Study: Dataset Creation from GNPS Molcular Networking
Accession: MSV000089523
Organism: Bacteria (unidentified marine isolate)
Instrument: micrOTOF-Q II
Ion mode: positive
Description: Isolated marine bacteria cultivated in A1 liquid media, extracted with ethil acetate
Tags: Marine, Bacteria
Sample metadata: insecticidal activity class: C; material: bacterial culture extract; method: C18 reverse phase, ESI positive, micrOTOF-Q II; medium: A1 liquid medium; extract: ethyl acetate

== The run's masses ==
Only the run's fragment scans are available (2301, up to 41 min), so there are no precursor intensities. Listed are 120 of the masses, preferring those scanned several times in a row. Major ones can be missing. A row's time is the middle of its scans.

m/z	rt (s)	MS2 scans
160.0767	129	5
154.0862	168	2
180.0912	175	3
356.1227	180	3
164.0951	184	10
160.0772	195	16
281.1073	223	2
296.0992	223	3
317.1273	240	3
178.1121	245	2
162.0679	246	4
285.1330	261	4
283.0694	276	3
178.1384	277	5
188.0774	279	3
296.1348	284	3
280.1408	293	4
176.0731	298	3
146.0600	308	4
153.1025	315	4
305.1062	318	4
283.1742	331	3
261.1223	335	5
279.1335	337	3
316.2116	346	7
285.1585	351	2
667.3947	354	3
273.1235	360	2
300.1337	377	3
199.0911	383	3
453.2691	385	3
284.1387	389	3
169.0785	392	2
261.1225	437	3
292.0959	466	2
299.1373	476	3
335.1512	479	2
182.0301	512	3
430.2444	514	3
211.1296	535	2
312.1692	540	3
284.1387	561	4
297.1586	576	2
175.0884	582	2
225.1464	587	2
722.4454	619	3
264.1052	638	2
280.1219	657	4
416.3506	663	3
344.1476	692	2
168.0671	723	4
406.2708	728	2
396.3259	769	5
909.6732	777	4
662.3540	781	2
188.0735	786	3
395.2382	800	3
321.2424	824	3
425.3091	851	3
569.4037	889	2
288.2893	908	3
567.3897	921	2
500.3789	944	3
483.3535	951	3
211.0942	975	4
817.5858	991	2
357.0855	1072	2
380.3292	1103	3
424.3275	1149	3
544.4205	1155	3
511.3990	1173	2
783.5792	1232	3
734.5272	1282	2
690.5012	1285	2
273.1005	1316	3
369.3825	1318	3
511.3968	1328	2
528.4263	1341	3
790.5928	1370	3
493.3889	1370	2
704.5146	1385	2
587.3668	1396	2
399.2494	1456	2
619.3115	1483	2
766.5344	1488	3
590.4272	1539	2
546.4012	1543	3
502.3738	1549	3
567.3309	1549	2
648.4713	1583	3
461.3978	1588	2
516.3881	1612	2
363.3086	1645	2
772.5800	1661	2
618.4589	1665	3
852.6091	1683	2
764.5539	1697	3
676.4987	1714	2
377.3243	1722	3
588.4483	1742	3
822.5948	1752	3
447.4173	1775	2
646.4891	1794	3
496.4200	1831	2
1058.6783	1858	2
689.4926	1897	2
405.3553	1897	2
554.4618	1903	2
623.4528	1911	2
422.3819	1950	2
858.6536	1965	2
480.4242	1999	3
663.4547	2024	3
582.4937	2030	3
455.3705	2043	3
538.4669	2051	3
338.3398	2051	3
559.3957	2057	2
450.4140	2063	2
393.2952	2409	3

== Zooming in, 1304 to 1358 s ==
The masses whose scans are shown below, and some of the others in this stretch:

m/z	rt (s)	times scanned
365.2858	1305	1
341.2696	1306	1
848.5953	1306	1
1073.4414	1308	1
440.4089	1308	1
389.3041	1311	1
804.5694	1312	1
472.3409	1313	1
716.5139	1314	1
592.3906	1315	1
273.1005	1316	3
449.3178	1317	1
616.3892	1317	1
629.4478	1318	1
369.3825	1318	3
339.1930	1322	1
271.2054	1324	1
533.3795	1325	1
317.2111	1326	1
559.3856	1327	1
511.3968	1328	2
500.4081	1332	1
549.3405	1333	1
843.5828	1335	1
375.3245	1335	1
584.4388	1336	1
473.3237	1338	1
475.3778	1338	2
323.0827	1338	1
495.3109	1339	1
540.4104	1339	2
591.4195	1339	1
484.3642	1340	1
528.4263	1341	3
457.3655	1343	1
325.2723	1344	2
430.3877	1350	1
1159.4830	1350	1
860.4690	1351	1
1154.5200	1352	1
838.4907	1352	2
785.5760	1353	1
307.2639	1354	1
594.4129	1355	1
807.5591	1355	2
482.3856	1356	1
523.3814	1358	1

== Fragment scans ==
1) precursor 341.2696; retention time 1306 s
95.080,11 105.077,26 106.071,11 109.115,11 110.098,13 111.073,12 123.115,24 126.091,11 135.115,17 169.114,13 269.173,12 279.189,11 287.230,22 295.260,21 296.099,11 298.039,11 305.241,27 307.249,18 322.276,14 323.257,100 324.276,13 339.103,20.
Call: Ion formula probably C20H37O4+. Much of the strong signal is not assigned to this ion.

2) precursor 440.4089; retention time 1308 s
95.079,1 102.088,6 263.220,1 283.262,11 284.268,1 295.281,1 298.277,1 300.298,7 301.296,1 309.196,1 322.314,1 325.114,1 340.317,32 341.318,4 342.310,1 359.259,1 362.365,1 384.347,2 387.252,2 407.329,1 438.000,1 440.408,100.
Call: C27H54NO3+; most likely C27H53NO3 as [M+H]+. No structure assigned. Likely class: Fatty Acyls.
Peak assignments:
  283.262 C18H35O2+ (C9H19NO lost)
  340.317 C21H42NO2+ (C6H12O lost)
  384.347 C23H46NO3+ (C4H8 lost)
  440.408 C27H54NO3+ precursor
Ranked candidates for C27H53NO3 [M+H]+:
  CCCCCCCCCCCCCCCC(=O)OCCN1C(C)(C)CC(O)CC1(C)C (in silico): 0.21
  something else: 0.79

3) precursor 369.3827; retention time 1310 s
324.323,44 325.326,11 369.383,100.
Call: Likely Stearamidopropyl dimethylamine, CCCCCCCCCCCCCCCCCC(=O)NCCCN(C)C or a close isomer (C23H48N2O, [M+H]+). Likely class: Fatty Acyls.
Peak assignments:
  324.323 C21H42NO+ (C2H7N lost)
  369.383 C23H49N2O+ precursor

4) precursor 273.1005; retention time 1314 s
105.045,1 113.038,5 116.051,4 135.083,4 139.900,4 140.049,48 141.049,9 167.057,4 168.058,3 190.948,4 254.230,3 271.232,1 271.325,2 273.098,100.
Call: Candidate ion formulas, none certain: C10H17N4O3S+, score 0.08.

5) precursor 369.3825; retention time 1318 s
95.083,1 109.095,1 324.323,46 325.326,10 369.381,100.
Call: Likely Stearamidopropyl dimethylamine, CCCCCCCCCCCCCCCCCC(=O)NCCCN(C)C or a close isomer (C23H48N2O, [M+H]+). Likely class: Fatty Acyls.
Peak assignments:
  324.323 C21H42NO+ (C2H7N lost)
  369.381 C23H49N2O+ precursor

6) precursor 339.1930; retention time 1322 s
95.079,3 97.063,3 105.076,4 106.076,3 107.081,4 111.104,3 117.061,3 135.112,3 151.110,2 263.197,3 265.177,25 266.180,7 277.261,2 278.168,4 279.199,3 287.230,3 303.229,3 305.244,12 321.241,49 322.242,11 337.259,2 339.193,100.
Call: Ion formula probably C20H28NaO3+. Another ion of the same compound would help confirm this.

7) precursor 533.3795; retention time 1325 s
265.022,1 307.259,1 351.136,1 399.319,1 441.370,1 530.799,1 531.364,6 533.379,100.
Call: Candidate ion formulas, none certain: C27H53N2O8+, score 0.14.

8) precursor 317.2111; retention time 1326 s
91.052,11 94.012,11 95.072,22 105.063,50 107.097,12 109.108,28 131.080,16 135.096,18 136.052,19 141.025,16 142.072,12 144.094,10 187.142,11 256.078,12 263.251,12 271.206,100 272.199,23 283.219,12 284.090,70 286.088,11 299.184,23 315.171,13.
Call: Ion formula probably C20H29O3+.

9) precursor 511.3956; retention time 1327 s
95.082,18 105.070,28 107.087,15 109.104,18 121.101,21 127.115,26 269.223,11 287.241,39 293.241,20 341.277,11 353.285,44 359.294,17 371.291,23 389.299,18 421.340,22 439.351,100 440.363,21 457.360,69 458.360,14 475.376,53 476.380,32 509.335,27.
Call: Precursor loses 3 H2O to 457.360. Small ions: 107.087 C8H11+.

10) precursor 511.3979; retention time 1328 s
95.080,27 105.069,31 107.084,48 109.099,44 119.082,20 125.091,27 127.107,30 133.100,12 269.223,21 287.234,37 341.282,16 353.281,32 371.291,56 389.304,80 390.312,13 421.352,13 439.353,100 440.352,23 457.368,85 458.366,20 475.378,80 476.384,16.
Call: Ion formula probably C30H55O6+.
Peak assignments:
  105.069 C8H9+
  107.084 C8H11+
  109.099 C8H13+
  133.100 C10H13+
  269.223 C20H29+
  421.352 C23H49O6+ (C7H6 lost)
  439.353 C30H47O2+
  457.368 C30H49O3+ (3 H2O lost)
  475.378 C30H51O4+ (2 H2O lost)

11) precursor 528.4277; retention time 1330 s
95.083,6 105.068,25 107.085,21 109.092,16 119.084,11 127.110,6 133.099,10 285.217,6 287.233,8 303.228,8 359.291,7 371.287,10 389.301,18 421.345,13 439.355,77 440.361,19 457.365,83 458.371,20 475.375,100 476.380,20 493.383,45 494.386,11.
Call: C30H58NO6+; most likely C30H54O6 as [M+NH4]+. No structure assigned.
Peak assignments:
  105.068 C8H9+
  107.085 C8H11+
  119.084 C9H11+
  127.110 C8H15O+
  133.099 C10H13+
  285.217 C20H29O+
  287.233 C20H31O+
  439.355 C30H47O2+
  457.365 C30H49O3+
  475.375 C30H51O4+ (2 H2O + NH3 lost)
  493.383 C30H53O5+ (H2O + NH3 lost)

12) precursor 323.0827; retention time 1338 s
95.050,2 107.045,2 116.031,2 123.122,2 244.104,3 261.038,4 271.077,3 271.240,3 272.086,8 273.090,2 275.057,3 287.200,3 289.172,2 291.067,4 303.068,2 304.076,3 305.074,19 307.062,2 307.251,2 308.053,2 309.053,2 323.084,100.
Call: Candidate ion formulas, none certain: C12H16N2NaO7+, score 0.31.

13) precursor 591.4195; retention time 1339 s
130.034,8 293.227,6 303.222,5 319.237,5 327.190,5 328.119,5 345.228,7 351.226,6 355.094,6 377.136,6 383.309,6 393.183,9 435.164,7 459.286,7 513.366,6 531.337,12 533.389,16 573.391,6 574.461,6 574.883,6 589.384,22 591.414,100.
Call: Precursor loses C6H6 to 513.366.

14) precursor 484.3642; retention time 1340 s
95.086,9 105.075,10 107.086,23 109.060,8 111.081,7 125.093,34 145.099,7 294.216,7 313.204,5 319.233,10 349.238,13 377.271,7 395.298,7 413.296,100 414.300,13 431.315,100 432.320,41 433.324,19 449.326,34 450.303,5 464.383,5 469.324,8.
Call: C27H50NO6+; most likely C27H46O6 as [M+NH4]+. No structure assigned. Likely class: Steroids and steroid derivatives.
Peak assignments:
  95.086 C7H11+
  107.086 C8H11+
  111.081 C7H11O+
  145.099 C11H13+
  431.315 C27H43O4+ (2 H2O + NH3 lost)
  449.326 C27H45O5+ (H2O + NH3 lost)

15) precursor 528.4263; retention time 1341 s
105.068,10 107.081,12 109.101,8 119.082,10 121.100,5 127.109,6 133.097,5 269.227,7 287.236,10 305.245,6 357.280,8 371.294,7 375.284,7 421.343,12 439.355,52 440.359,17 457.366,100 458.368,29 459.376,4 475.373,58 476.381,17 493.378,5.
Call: C30H58NO6+; most likely C30H54O6 as [M+NH4]+. No structure assigned.
Peak assignments:
  105.068 C8H9+
  109.101 C8H13+
  121.100 C9H13+
  269.227 C20H29+
  287.236 C20H31O+
  439.355 C30H47O2+
  457.366 C30H49O3+
  475.373 C30H51O4+ (2 H2O + NH3 lost)

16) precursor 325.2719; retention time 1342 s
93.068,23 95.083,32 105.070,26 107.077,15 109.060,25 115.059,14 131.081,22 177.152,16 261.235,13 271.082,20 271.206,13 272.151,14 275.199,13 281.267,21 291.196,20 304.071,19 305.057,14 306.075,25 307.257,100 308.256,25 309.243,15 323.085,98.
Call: Precursor loses H2O to 307.257.

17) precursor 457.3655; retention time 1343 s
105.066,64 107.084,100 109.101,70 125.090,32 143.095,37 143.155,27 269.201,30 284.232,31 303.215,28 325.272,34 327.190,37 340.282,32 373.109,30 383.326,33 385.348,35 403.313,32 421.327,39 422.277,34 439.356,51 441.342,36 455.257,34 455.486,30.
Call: Precursor loses H2O to 439.356. Small ions: 143.155 C8H19N2+. Candidate ion formulas, none certain: C25H49N2O5+, score 0.33.

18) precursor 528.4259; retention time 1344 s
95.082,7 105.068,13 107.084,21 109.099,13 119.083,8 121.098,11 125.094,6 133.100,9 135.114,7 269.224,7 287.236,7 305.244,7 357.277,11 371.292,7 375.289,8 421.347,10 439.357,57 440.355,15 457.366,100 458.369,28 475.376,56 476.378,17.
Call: C30H58NO6+; most likely C30H54O6 as [M+NH4]+. No structure assigned.
Peak assignments:
  105.068 C8H9+
  107.084 C8H11+
  119.083 C9H11+
  125.094 C8H13O+
  133.100 C10H13+
  135.114 C10H15+
  269.224 C20H29+
  287.236 C20H31O+
  421.347 C23H49O6+ (C7H9N lost)
  439.357 C30H47O2+
  440.355 C29H46NO2+
  457.366 C30H49O3+
  475.376 C30H51O4+ (2 H2O + NH3 lost)

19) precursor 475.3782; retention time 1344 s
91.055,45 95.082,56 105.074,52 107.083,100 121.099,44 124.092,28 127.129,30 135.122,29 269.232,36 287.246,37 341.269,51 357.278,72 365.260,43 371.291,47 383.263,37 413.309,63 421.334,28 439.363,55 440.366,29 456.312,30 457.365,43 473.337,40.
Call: Ion formula probably C30H51O4+. Much of the strong signal is not assigned to this ion.

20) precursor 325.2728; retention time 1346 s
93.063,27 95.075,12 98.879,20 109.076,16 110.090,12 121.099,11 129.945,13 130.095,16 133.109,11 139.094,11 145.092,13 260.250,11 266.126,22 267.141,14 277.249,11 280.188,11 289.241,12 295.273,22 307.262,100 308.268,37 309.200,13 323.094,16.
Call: Precursor loses H2O to 307.262. Candidate ion formulas, none certain: C20H37O3+, score 0.43.

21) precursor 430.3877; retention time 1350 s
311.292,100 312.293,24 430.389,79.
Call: [M]+ of C25H52NO4; a weak lead is bis(2-hydroxyethyl)-methyl-(2-octadecanoyloxyethyl)azanium, CCCCCCCCCCCCCCCCCC(=O)OCC[N+](C)(CCO)CCO or something close to it.
Peak assignments:
  311.292 C20H39O2+ (C5H13NO2 lost)
  430.389 C25H52NO4+ precursor

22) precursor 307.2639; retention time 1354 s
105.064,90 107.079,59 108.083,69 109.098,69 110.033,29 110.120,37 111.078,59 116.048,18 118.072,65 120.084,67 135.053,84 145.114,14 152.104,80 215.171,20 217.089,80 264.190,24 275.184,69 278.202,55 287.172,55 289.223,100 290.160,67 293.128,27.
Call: Small ions: 107.079 C3H11N2O2+, 105.064 C3H9N2O2+.

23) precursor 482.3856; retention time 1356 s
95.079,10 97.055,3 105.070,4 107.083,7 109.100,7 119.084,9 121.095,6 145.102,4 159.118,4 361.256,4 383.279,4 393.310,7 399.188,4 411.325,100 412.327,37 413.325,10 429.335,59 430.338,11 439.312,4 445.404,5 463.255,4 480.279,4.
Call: Candidate ion formulas, none certain: C28H52NO5+, score 0.66. If C28H52NO5+: peaks explained: 429.335 C28H45O3+, 413.325 C24H45O5+, 411.325 C28H43O2+, 393.310 C28H41O+, 145.102 C11H13+, 119.084 C9H11+, 109.100 C8H13+, 105.070 C8H9+.

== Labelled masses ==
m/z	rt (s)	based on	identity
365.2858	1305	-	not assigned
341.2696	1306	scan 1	tentatively C20H37O4+ (the spectrum may be mixed)
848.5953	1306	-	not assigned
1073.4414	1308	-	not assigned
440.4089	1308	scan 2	probably C27H53NO3 [M+H]+
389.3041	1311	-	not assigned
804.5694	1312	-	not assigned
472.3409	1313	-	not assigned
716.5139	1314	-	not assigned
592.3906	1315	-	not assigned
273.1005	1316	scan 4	not assigned
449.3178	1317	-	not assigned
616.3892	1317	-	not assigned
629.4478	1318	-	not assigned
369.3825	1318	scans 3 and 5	likely Stearamidopropyl dimethylamine or an isomer, C23H48N2O [M+H]+, usually a lab contaminant
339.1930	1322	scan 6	tentatively C20H28NaO3+
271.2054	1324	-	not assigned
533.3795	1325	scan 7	not assigned
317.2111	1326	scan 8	tentatively C20H29O3+
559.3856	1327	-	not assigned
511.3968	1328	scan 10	tentatively C30H55O6+
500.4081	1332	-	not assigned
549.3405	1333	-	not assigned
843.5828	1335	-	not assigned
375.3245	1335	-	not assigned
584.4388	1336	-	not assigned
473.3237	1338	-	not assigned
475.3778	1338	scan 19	tentatively C30H51O4+ (the spectrum may be mixed)
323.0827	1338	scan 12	not assigned
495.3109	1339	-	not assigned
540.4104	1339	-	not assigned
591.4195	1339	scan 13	not assigned
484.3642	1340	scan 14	probably C27H46O6 [M+NH4]+
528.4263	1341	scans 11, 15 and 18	probably C30H54O6 [M+NH4]+
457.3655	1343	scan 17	not assigned
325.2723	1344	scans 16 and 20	not assigned
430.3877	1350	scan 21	tentatively bis(2-hydroxyethyl)-methyl-(2-octadecanoyloxyethyl)azanium or an isomer, C25H52NO4 [M]+, usually a lab contaminant
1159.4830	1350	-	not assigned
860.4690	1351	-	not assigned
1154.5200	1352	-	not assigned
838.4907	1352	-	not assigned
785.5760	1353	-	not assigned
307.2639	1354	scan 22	not assigned
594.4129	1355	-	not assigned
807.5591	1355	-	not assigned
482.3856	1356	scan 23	not assigned
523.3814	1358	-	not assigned